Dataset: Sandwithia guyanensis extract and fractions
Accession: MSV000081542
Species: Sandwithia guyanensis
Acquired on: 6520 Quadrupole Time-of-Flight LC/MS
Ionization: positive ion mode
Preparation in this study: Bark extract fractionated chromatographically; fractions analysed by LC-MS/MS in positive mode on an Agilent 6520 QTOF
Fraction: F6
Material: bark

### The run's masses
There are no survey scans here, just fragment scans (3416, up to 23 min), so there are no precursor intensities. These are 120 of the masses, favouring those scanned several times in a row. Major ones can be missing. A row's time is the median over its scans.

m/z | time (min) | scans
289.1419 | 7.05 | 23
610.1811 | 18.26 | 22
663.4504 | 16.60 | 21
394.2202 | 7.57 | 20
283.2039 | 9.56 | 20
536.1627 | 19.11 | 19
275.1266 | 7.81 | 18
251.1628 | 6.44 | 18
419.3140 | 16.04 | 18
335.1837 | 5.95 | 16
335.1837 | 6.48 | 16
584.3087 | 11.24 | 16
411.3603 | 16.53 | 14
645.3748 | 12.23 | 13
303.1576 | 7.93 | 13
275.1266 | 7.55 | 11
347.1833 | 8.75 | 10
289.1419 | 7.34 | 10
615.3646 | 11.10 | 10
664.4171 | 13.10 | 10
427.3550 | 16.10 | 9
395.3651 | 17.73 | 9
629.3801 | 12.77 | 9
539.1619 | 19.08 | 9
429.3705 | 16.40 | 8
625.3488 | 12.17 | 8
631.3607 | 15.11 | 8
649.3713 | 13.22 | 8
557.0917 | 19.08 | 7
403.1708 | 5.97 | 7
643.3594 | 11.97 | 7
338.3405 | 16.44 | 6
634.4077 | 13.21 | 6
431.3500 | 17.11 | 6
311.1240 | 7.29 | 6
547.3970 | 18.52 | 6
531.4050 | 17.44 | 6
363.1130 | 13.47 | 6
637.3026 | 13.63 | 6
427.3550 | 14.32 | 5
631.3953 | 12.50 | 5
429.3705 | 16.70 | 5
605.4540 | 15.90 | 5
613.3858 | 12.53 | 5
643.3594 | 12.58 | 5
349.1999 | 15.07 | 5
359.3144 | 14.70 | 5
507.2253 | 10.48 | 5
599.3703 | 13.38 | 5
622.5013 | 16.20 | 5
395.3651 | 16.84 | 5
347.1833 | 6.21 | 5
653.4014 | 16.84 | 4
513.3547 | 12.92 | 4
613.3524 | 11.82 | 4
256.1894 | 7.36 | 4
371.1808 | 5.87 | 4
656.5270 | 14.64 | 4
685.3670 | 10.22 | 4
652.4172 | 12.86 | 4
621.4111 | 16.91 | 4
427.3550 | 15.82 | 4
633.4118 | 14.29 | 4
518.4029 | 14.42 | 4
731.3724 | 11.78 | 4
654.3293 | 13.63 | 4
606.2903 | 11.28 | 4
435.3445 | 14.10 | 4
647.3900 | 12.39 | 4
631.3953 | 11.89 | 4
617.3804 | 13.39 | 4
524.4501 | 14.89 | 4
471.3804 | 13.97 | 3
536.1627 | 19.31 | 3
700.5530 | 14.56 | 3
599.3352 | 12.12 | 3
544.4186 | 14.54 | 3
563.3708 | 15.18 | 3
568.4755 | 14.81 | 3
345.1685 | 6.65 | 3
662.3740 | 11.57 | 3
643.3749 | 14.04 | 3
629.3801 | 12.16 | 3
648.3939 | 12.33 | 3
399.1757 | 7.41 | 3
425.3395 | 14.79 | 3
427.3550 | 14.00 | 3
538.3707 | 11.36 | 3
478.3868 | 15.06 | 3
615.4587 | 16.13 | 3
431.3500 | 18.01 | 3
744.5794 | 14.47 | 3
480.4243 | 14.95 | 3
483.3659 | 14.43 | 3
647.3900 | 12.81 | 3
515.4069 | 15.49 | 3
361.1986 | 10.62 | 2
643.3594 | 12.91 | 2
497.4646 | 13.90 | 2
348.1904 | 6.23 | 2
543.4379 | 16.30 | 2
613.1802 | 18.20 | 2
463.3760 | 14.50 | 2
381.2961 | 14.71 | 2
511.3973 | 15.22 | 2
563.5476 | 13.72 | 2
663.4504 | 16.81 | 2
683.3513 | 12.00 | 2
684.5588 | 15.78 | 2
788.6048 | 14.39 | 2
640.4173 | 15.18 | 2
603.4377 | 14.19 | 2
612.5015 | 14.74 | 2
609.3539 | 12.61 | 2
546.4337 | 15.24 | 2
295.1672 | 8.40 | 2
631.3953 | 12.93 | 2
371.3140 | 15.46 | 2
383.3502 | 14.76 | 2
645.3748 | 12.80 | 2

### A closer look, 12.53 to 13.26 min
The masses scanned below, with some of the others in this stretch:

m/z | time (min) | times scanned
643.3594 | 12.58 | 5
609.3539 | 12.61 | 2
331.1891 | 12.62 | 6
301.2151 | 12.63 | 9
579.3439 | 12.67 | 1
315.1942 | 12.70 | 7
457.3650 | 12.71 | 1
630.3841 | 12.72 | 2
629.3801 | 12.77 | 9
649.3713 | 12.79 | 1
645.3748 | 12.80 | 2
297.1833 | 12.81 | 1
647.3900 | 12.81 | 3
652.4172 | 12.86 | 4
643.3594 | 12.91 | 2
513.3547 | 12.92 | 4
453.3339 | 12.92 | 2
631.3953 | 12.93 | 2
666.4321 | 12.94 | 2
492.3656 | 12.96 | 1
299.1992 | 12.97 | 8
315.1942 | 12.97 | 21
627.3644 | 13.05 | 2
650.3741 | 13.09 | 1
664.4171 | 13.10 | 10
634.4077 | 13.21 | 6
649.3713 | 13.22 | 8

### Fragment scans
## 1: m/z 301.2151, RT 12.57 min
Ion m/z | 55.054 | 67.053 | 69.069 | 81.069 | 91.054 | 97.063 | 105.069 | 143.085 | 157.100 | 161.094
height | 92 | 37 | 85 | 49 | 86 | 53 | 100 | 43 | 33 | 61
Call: Composition C20H29O2+; not identified further.

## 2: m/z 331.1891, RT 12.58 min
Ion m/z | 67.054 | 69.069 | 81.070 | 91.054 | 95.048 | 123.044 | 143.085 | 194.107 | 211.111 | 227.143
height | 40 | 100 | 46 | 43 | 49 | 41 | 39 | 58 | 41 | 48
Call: Likely formula C20H26O4 ([M+H]+, ion C20H27O4+).
Assigned peaks: m/z 67.054 C5H7+; m/z 69.069 C5H9+; m/z 81.070 C6H9+; m/z 91.054 C7H7+; m/z 123.044 C7H7O2+; m/z 143.085 C11H11+ loss of C9H16O4; m/z 211.111 C15H15O+ loss of C5H12O3; m/z 227.143 C16H19O+ loss of C4H8O3

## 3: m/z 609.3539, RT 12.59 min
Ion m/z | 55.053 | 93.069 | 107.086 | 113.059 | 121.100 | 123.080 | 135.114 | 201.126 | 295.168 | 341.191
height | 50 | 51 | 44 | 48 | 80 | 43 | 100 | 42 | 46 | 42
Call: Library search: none. Formula: undetermined. By mass alone: 123.080 C8H11O+, 107.086 C8H11+, 93.069 C7H9+.

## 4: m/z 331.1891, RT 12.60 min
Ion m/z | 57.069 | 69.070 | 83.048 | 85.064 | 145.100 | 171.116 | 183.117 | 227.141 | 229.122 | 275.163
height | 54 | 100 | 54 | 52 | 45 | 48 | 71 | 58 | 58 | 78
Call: Likely formula C20H26O4 ([M+H]+, ion C20H27O4+).
Ranked candidates for C20H26O4 [M+H]+: 0.13 Jolkinolide B, CC1=C2C3OC34CCC3C(C)(C)CCCC3(C)C4C3OC23OC1=O; 0.87 not listed
Assigned peaks: m/z 57.069 C4H9+; m/z 69.070 C5H9+; m/z 83.048 C5H7O+; m/z 171.116 C13H15+ loss of C7H12O4; m/z 183.117 C14H15+ loss of C6H12O4; m/z 229.122 C15H17O2+ loss of C5H10O2; m/z 275.163 C17H23O3+ loss of C3H4O

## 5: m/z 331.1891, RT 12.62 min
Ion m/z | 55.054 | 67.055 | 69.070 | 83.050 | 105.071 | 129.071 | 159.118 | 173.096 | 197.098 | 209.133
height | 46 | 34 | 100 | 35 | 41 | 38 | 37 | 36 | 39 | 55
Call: Likely formula C20H26O4 ([M+H]+, ion C20H27O4+).
Assigned peaks: m/z 55.054 C4H7+; m/z 67.055 C5H7+; m/z 69.070 C5H9+; m/z 83.050 C5H7O+; m/z 129.071 C10H9+; m/z 159.118 C12H15+ loss of C8H12O4; m/z 173.096 C12H13O+ loss of C8H14O3; m/z 209.133 C16H17+ loss of C4H10O4

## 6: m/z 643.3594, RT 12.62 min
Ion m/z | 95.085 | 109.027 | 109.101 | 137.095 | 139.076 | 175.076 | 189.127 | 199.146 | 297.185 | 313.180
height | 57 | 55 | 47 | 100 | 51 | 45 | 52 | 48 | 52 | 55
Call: Tentative composition C40H51O7+. This ion alone may not settle the call.
Assigned peaks: m/z 95.085 C7H11+; m/z 109.101 C8H13+; m/z 137.095 C9H13O+; m/z 139.076 C8H11O2+; m/z 175.076 C11H11O2+; m/z 189.127 C13H17O+; m/z 297.185 C20H25O2+; m/z 313.180 C20H25O3+

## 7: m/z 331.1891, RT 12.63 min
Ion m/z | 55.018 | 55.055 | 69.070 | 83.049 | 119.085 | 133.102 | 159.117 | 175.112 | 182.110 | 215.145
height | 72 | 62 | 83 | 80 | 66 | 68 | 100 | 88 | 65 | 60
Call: Likely formula C20H26O4 ([M+H]+, ion C20H27O4+).
Assigned peaks: m/z 55.018 C3H3O+; m/z 55.055 C4H7+; m/z 69.070 C5H9+; m/z 83.049 C5H7O+; m/z 119.085 C9H11+; m/z 133.102 C10H13+ loss of C10H14O4; m/z 159.117 C12H15+ loss of C8H12O4; m/z 175.112 C12H15O+ loss of C8H12O3

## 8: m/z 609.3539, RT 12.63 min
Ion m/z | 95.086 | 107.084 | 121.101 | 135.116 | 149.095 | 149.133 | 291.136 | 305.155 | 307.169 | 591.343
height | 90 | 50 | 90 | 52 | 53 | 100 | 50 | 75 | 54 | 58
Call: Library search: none. Formula: undetermined. By mass alone: 149.133 C11H17+, 95.086 C7H11+.

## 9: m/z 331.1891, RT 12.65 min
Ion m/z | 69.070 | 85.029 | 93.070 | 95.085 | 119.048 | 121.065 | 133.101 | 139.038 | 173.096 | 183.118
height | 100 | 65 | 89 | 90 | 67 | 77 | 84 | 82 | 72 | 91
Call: Likely formula C20H26O4 ([M+H]+, ion C20H27O4+).
Assigned peaks: m/z 69.070 C5H9+; m/z 85.029 C4H5O2+; m/z 93.070 C7H9+; m/z 95.085 C7H11+; m/z 121.065 C8H9O+; m/z 133.101 C10H13+ loss of C10H14O4; m/z 139.038 C7H7O3+ loss of C13H20O; m/z 173.096 C12H13O+ loss of C8H14O3

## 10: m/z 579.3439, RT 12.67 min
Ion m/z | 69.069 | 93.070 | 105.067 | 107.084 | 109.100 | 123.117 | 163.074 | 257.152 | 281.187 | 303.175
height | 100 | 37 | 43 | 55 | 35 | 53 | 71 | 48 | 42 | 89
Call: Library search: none. Formula: undetermined. By mass alone: 123.117 C9H15+, 93.070 C7H9+, 69.069 C5H9+.

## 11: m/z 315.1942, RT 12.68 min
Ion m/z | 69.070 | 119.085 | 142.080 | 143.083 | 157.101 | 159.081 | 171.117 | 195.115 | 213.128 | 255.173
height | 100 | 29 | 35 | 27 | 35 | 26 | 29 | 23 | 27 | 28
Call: Composition C20H27O3+; not identified further.
Assigned peaks: m/z 69.070 C5H9+; m/z 119.085 C9H11+ loss of C11H16O3; m/z 157.101 C12H13+ loss of C8H14O3; m/z 159.081 C11H11O+ loss of C9H16O2; m/z 171.117 C13H15+ loss of C7H12O3; m/z 213.128 C15H17O+ loss of C5H10O2; m/z 255.173 C18H23O+ loss of C2H4O2

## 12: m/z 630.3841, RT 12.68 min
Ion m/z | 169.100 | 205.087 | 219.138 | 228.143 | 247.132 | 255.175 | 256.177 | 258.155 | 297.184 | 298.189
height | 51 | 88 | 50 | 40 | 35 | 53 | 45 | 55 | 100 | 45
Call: Tentative composition C40H53O6+. The selected precursor is its M+1 isotope peak.

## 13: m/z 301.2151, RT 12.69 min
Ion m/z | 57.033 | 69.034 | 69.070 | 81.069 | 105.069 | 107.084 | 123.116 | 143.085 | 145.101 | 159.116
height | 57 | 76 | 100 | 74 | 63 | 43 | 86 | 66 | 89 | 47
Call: Composition C20H29O2+; not identified further.
Ranked candidates for C20H28O2 [M+H]+: 0.10 Etynodiol, C#CC1(O)CCC2C3CCC4=CC(O)CCC4C3CCC21C; 0.90 not listed
Assigned peaks: m/z 57.033 C3H5O+; m/z 69.034 C4H5O+; m/z 69.070 C5H9+; m/z 81.069 C6H9+; m/z 123.116 C9H15+ loss of C11H14O2; m/z 145.101 C11H13+ loss of C9H16O2

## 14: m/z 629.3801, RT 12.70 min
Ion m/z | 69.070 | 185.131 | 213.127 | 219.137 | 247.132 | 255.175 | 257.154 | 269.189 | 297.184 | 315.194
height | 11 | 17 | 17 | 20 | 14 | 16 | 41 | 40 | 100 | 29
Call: Composition C40H53O6+; not identified further.
Assigned peaks: m/z 69.070 C5H9+; m/z 213.127 C15H17O+; m/z 219.137 C14H19O2+; m/z 247.132 C15H19O3+; m/z 255.175 C18H23O+; m/z 257.154 C17H21O2+; m/z 269.189 C19H25O+; m/z 297.184 C20H25O2+

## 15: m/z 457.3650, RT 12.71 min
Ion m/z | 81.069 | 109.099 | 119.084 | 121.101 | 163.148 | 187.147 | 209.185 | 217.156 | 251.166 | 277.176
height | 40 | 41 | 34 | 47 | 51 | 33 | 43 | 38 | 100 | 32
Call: Composition C30H49O3+; not identified further.

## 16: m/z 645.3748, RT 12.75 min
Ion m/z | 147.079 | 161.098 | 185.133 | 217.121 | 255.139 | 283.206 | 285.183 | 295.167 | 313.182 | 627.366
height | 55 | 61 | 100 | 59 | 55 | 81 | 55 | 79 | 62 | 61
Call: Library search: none. Formula: undetermined. Mass differences fit H2O to 627.366.

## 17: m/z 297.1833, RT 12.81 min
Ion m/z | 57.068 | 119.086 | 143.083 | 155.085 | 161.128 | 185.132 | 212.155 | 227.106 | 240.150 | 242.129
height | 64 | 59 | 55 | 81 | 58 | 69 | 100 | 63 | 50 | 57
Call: Tentative composition C20H25O2+. Much of the strong signal is not assigned to this ion.

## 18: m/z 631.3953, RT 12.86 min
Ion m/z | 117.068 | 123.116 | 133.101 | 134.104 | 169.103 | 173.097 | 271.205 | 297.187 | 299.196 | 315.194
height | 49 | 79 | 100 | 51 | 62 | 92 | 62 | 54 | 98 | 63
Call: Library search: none. Formula: undetermined. By mass alone: 133.101 C10H13+.

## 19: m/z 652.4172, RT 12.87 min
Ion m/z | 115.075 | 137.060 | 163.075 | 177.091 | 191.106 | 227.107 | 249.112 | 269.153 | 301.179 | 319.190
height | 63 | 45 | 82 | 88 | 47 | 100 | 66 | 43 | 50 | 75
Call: Tentative composition C39H58NO7+.
Assigned peaks: m/z 115.075 C6H11O2+; m/z 137.060 C8H9O2+; m/z 163.075 C10H11O2+; m/z 177.091 C11H13O2+; m/z 191.106 C12H15O2+; m/z 227.107 C15H15O2+; m/z 249.112 C14H17O4+; m/z 269.153 C18H21O2+; m/z 301.179 C19H25O3+; m/z 319.190 C19H27O4+

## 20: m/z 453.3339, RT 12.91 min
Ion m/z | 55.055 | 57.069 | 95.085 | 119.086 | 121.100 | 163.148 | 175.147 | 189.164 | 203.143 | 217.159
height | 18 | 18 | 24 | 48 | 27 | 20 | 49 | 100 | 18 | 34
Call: Composition C30H45O3+; not identified further.
Assigned peaks: m/z 55.055 C4H7+; m/z 57.069 C4H9+; m/z 95.085 C7H11+; m/z 119.086 C9H11+; m/z 163.148 C12H19+; m/z 175.147 C13H19+; m/z 189.164 C14H21+; m/z 203.143 C14H19O+; m/z 217.159 C15H21O+

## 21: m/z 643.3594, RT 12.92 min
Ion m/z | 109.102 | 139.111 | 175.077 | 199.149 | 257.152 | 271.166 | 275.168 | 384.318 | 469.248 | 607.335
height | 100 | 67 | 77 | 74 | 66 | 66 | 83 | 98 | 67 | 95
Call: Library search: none. Formula: undetermined. By mass alone: 109.102 C8H13+.

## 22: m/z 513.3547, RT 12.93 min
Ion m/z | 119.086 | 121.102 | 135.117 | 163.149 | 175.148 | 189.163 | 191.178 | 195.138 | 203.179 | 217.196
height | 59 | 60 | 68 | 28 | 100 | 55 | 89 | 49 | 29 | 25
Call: Composition C32H49O5+; not identified further. Class: Prenol lipids.
Ranked candidates for C32H48O5 [M+H]+: 0.09 CC(=O)OC1CCC2(C)C(CCC3(C)C2CCC2C4=C(C(C)C)C(=O)CC4(C(=O)O)CCC23C)C1(C)C; 0.05 CC(=O)OC1CCC2(C)C(CCC3(C)C2CCC2C4C(C)C5(C)OC(=O)C4(CCC23C)CC5=O)C1(C)C; 0.86 not listed
Assigned peaks: m/z 119.086 C9H11+; m/z 135.117 C10H15+; m/z 163.149 C12H19+; m/z 175.148 C13H19+; m/z 195.138 C12H19O2+; m/z 203.179 C15H23+

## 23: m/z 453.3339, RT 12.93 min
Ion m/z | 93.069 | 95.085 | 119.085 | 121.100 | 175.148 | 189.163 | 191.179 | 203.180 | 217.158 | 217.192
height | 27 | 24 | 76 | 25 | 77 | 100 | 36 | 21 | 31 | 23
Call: Composition C30H45O3+; not identified further.
Assigned peaks: m/z 119.085 C9H11+; m/z 175.148 C13H19+; m/z 189.163 C14H21+; m/z 191.179 C14H23+; m/z 203.180 C15H23+; m/z 217.158 C15H21O+

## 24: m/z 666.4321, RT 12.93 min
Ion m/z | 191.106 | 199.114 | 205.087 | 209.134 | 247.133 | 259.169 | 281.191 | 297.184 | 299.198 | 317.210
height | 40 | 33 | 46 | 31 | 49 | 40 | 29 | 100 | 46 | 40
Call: Tentative composition C40H60NO7+. This scan alone may not settle the call.
Assigned peaks: m/z 191.106 C12H15O2+; m/z 205.087 C12H13O3+; m/z 209.134 C16H17+; m/z 247.133 C15H19O3+; m/z 259.169 C17H23O2+; m/z 281.191 C20H25O+; m/z 297.184 C20H25O2+

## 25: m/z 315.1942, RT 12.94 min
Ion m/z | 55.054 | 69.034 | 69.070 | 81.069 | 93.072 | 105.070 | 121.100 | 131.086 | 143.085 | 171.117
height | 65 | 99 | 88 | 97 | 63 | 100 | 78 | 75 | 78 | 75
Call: Composition C20H27O3+; not identified further.
Assigned peaks: m/z 55.054 C4H7+; m/z 69.034 C4H5O+; m/z 69.070 C5H9+; m/z 81.069 C6H9+; m/z 105.070 C8H9+; m/z 131.086 C10H11+ loss of C10H16O3; m/z 143.085 C11H11+ loss of C9H16O3; m/z 171.117 C13H15+ loss of C7H12O3

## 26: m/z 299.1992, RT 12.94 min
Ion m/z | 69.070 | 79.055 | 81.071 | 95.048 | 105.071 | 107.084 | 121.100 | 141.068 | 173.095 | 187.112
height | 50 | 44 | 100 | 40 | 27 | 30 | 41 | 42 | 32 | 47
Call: Composition C20H27O2+; not identified further.
Ranked candidates: 0.06 15-deoxy-PGJ2, CCCCCC=CC=C1C(=O)C=CC1CC=CCCCC(=O)O as [M+H-H2O]+; 0.05 Norethindrone, C#CC1(O)CCC2C3CCC4=CC(=O)CCC4C3CCC21C as [M+H]+; 0.89 not listed
Assigned peaks: m/z 69.070 C5H9+; m/z 79.055 C6H7+; m/z 81.071 C6H9+; m/z 105.071 C8H9+ loss of C12H18O2; m/z 173.095 C12H13O+ loss of C8H14O; m/z 187.112 C13H15O+ loss of C7H12O

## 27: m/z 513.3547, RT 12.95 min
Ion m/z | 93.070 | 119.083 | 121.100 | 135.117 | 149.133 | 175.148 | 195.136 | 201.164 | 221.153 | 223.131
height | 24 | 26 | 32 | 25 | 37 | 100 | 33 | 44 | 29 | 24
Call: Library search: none. Formula: undetermined. By mass alone: 149.133 C11H17+, 135.117 C10H15+, 93.070 C7H9+.

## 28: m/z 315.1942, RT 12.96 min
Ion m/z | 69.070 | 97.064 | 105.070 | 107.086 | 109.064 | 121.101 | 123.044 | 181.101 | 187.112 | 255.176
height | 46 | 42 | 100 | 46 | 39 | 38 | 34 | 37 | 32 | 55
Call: Composition C20H27O3+; not identified further.
Ranked candidates for C20H26O3 [M+H]+: 0.16 4-Oxoretinoic acid, CC(C=CC1=C(C)C(=O)CCC1(C)C)=CC=CC(C)=CC(=O)O; 0.84 not listed
Assigned peaks: m/z 69.070 C5H9+; m/z 105.070 C8H9+; m/z 107.086 C8H11+; m/z 109.064 C7H9O+; m/z 123.044 C7H7O2+ loss of C13H20O; m/z 181.101 C14H13+ loss of C6H14O3; m/z 187.112 C13H15O+ loss of C7H12O2; m/z 255.176 C18H23O+ loss of C2H4O2

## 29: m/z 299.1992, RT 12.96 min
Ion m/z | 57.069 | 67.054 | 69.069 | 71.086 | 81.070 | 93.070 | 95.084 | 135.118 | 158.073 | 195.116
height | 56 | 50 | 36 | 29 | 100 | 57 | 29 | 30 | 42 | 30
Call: Composition C20H27O2+; not identified further.
Ranked candidates: 0.24 Norethynodrel, C#CC1(O)CCC2C3CCC4=C(CCC(=O)C4)C3CCC21C as [M+H]+; 0.03 Petasin, C=C(C)C1CC2(C)C(=CC1=O)CCC(OC(=O)C(C)=CC)C2C as [M+H-H2O]+; 0.73 not listed
Assigned peaks: m/z 57.069 C4H9+; m/z 67.054 C5H7+; m/z 69.069 C5H9+; m/z 71.086 C5H11+; m/z 81.070 C6H9+; m/z 93.070 C7H9+; m/z 158.073 C11H10O+•

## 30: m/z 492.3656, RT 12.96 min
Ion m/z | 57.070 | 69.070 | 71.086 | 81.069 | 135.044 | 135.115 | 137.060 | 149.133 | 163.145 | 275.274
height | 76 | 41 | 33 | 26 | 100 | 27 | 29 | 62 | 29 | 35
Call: Tentative composition C29H50NO5+.
Ranked candidates for C29H46O5 [M+NH4]+: 0.12 CC(=O)OC1CCC2(C)C3CCC4(C)C(C(C)CCCC(C)C)CCC4C3CC(=O)OC23OC13; 0.03 COC(=O)C1CC2C3CCC(C(C)CCCC(C)C)C3(C)CCC2C2(C)CCC(=O)OC3OC312; 0.85 not listed
Assigned peaks: m/z 57.070 C4H9+; m/z 69.070 C5H9+; m/z 71.086 C5H11+; m/z 81.069 C6H9+; m/z 135.044 C8H7O2+; m/z 137.060 C8H9O2+; m/z 149.133 C11H17+; m/z 275.274 C20H35+

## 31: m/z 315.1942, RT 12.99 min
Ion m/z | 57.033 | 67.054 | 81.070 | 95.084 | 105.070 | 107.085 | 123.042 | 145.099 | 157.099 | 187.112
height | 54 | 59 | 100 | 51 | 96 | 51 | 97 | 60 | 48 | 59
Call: Composition C20H27O3+; not identified further.
Assigned peaks: m/z 57.033 C3H5O+; m/z 67.054 C5H7+; m/z 81.070 C6H9+; m/z 105.070 C8H9+; m/z 107.085 C8H11+; m/z 187.112 C13H15O+ loss of C7H12O2

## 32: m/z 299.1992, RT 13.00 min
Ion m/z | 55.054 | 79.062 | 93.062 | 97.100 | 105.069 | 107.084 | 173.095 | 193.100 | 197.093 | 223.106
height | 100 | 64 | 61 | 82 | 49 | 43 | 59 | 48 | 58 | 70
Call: Tentative composition C20H27O2+. Much of the strong signal is not assigned to this ion.

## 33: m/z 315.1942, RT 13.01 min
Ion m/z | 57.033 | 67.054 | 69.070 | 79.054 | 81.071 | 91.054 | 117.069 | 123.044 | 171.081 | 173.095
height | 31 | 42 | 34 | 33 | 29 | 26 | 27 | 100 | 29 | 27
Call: Likely formula C20H26O3 ([M+H]+, ion C20H27O3+).
Assigned peaks: m/z 57.033 C3H5O+; m/z 67.054 C5H7+; m/z 69.070 C5H9+; m/z 79.054 C6H7+; m/z 91.054 C7H7+; m/z 123.044 C7H7O2+ loss of C13H20O; m/z 171.081 C12H11O+ loss of C8H16O2; m/z 173.095 C12H13O+ loss of C8H14O2

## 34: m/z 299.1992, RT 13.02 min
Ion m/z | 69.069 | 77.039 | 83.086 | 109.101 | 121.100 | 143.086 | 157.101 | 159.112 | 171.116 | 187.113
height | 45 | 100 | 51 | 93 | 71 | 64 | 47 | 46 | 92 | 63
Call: Composition C20H27O2+; not identified further.
Ranked candidates: 0.09 hydroxyretinoate, CC(C=CC1=C(C)C(O)CCC1(C)C)=CC=CC(C)=CC(=O)O as [M+H-H2O]+; 0.04 3,4-didehydroretinoic acid, CC(C=CC1=C(C)C=CCC1(C)C)=CC=CC(C)=CC(=O)O as [M+H]+; 0.87 not listed
Assigned peaks: m/z 77.039 C6H5+; m/z 83.086 C6H11+; m/z 109.101 C8H13+ loss of C12H14O2; m/z 143.086 C11H11+ loss of C9H16O2; m/z 157.101 C12H13+ loss of C8H14O2; m/z 171.116 C13H15+ loss of C7H12O2; m/z 187.113 C13H15O+ loss of C7H12O

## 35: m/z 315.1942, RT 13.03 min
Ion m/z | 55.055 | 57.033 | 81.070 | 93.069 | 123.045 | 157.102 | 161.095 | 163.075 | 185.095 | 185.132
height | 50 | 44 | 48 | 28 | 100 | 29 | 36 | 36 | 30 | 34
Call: [M+H]+ of C20H26O3; probably 4-Oxoretinoic acid, CC(C=CC1=C(C)C(=O)CCC1(C)C)=CC=CC(C)=CC(=O)O or a near isomer.
Ranked candidates for C20H26O3 [M+H]+: 0.45 4-Oxoretinoic acid, CC(C=CC1=C(C)C(=O)CCC1(C)C)=CC=CC(C)=CC(=O)O; 0.04 CC=C(C)C(=O)OC1c2c(C)coc2CC2=CCCC(C)C21C; 0.51 not listed
Assigned peaks: m/z 55.055 C4H7+; m/z 57.033 C3H5O+; m/z 81.070 C6H9+; m/z 93.069 C7H9+; m/z 123.045 C7H7O2+ loss of C13H20O; m/z 157.102 C12H13+ loss of C8H14O3; m/z 161.095 C11H13O+ loss of C9H14O2; m/z 163.075 C10H11O2+ loss of C10H16O; m/z 185.132 C14H17+ loss of C6H10O3

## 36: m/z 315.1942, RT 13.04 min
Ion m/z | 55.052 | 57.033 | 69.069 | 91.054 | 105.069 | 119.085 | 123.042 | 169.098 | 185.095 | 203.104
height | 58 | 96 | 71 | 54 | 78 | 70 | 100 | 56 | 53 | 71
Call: Composition C20H27O3+; not identified further.

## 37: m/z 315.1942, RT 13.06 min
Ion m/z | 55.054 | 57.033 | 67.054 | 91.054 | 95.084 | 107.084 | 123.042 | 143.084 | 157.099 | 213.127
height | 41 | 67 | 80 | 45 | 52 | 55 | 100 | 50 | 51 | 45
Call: Composition C20H27O3+; not identified further. This scan alone may not settle the call.

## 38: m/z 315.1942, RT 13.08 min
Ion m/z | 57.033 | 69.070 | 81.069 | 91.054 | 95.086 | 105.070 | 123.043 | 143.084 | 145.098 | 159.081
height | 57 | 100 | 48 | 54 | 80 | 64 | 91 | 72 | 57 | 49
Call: Composition C20H27O3+; not identified further.
Assigned peaks: m/z 57.033 C3H5O+; m/z 69.070 C5H9+; m/z 91.054 C7H7+; m/z 95.086 C7H11+; m/z 105.070 C8H9+; m/z 159.081 C11H11O+ loss of C9H16O2

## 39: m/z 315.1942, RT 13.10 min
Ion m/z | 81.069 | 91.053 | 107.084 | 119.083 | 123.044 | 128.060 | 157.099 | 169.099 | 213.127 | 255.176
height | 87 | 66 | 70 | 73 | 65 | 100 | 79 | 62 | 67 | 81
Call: Likely formula C20H26O3 ([M+H]+, ion C20H27O3+).

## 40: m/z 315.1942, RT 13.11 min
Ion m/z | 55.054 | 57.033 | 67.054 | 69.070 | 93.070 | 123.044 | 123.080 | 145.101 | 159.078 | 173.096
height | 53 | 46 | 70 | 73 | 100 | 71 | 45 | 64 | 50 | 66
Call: Composition C20H27O3+; not identified further.
Assigned peaks: m/z 55.054 C4H7+; m/z 57.033 C3H5O+; m/z 67.054 C5H7+; m/z 69.070 C5H9+; m/z 93.070 C7H9+; m/z 123.044 C7H7O2+ loss of C13H20O; m/z 123.080 C8H11O+ loss of C12H16O2; m/z 145.101 C11H13+ loss of C9H14O3; m/z 173.096 C12H13O+ loss of C8H14O2

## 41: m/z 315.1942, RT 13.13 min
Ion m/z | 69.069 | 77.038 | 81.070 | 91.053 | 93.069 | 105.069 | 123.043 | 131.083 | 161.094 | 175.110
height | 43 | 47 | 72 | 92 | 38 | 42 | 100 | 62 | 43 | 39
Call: Composition C20H27O3+; not identified further. This scan alone may not settle the call.

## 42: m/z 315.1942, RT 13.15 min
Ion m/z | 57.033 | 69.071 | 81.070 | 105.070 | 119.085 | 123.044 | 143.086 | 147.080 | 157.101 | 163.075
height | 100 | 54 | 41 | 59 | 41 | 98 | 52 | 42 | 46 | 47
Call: Likely formula C20H26O3 ([M+H]+, ion C20H27O3+).
Assigned peaks: m/z 57.033 C3H5O+; m/z 69.071 C5H9+; m/z 81.070 C6H9+; m/z 105.070 C8H9+; m/z 119.085 C9H11+ loss of C11H16O3; m/z 123.044 C7H7O2+ loss of C13H20O; m/z 143.086 C11H11+ loss of C9H16O3; m/z 147.080 C10H11O+ loss of C10H16O2; m/z 157.101 C12H13+ loss of C8H14O3; m/z 163.075 C10H11O2+ loss of C10H16O

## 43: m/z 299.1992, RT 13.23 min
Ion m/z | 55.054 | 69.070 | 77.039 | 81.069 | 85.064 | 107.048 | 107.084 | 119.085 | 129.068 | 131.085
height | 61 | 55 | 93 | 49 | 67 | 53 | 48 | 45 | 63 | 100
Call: Composition C20H27O2+; not identified further.
Ranked candidates: 0.21 Norethindrone, C#CC1(O)CCC2C3CCC4=CC(=O)CCC4C3CCC21C as [M+H]+; 0.04 15-deoxy-PGJ2, CCCCCC=CC=C1C(=O)C=CC1CC=CCCCC(=O)O as [M+H-H2O]+; 0.75 not listed
Assigned peaks: m/z 55.054 C4H7+; m/z 69.070 C5H9+; m/z 77.039 C6H5+; m/z 81.069 C6H9+; m/z 85.064 C5H9O+; m/z 119.085 C9H11+ loss of C11H16O2; m/z 131.085 C10H11+ loss of C10H16O2

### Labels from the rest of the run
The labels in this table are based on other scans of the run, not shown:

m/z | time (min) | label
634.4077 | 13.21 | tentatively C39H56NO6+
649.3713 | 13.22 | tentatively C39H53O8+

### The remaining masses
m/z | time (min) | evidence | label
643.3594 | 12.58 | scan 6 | tentatively C40H51O7+
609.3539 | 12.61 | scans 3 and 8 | unlabelled
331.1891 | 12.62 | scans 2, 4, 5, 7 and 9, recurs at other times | probably C20H26O4 [M+H]+ (perhaps background, or a peak's tail)
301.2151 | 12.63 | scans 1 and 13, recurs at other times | probably C20H29O2+ (perhaps background, or a peak's tail)
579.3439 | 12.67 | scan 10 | unlabelled
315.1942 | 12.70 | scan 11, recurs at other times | C20H27O3+ (perhaps background, or a peak's tail)
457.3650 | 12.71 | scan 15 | probably C30H49O3+
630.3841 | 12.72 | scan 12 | perhaps an isotope peak of C40H53O6+
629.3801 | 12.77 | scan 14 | C40H53O6+
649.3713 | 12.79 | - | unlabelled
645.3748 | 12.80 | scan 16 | unlabelled
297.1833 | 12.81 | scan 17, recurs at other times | tentatively C20H25O2+ (the spectrum may be mixed) (perhaps background, or a peak's tail)
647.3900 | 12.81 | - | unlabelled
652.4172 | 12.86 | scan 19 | tentatively C39H58NO7+
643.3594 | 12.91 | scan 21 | unlabelled
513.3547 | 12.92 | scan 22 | C32H49O5+
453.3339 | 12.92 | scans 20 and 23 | C30H45O3+
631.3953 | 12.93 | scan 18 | unlabelled
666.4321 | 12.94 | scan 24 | tentatively C40H60NO7+
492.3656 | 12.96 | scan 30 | tentatively C29H50NO5+
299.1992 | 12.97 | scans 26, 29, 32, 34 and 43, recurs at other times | C20H27O2+ (perhaps background, or a peak's tail)
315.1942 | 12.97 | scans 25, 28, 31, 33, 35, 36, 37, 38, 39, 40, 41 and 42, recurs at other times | likely 4-Oxoretinoic acid or an isomer, C20H26O3 [M+H]+ (perhaps background, or a peak's tail)
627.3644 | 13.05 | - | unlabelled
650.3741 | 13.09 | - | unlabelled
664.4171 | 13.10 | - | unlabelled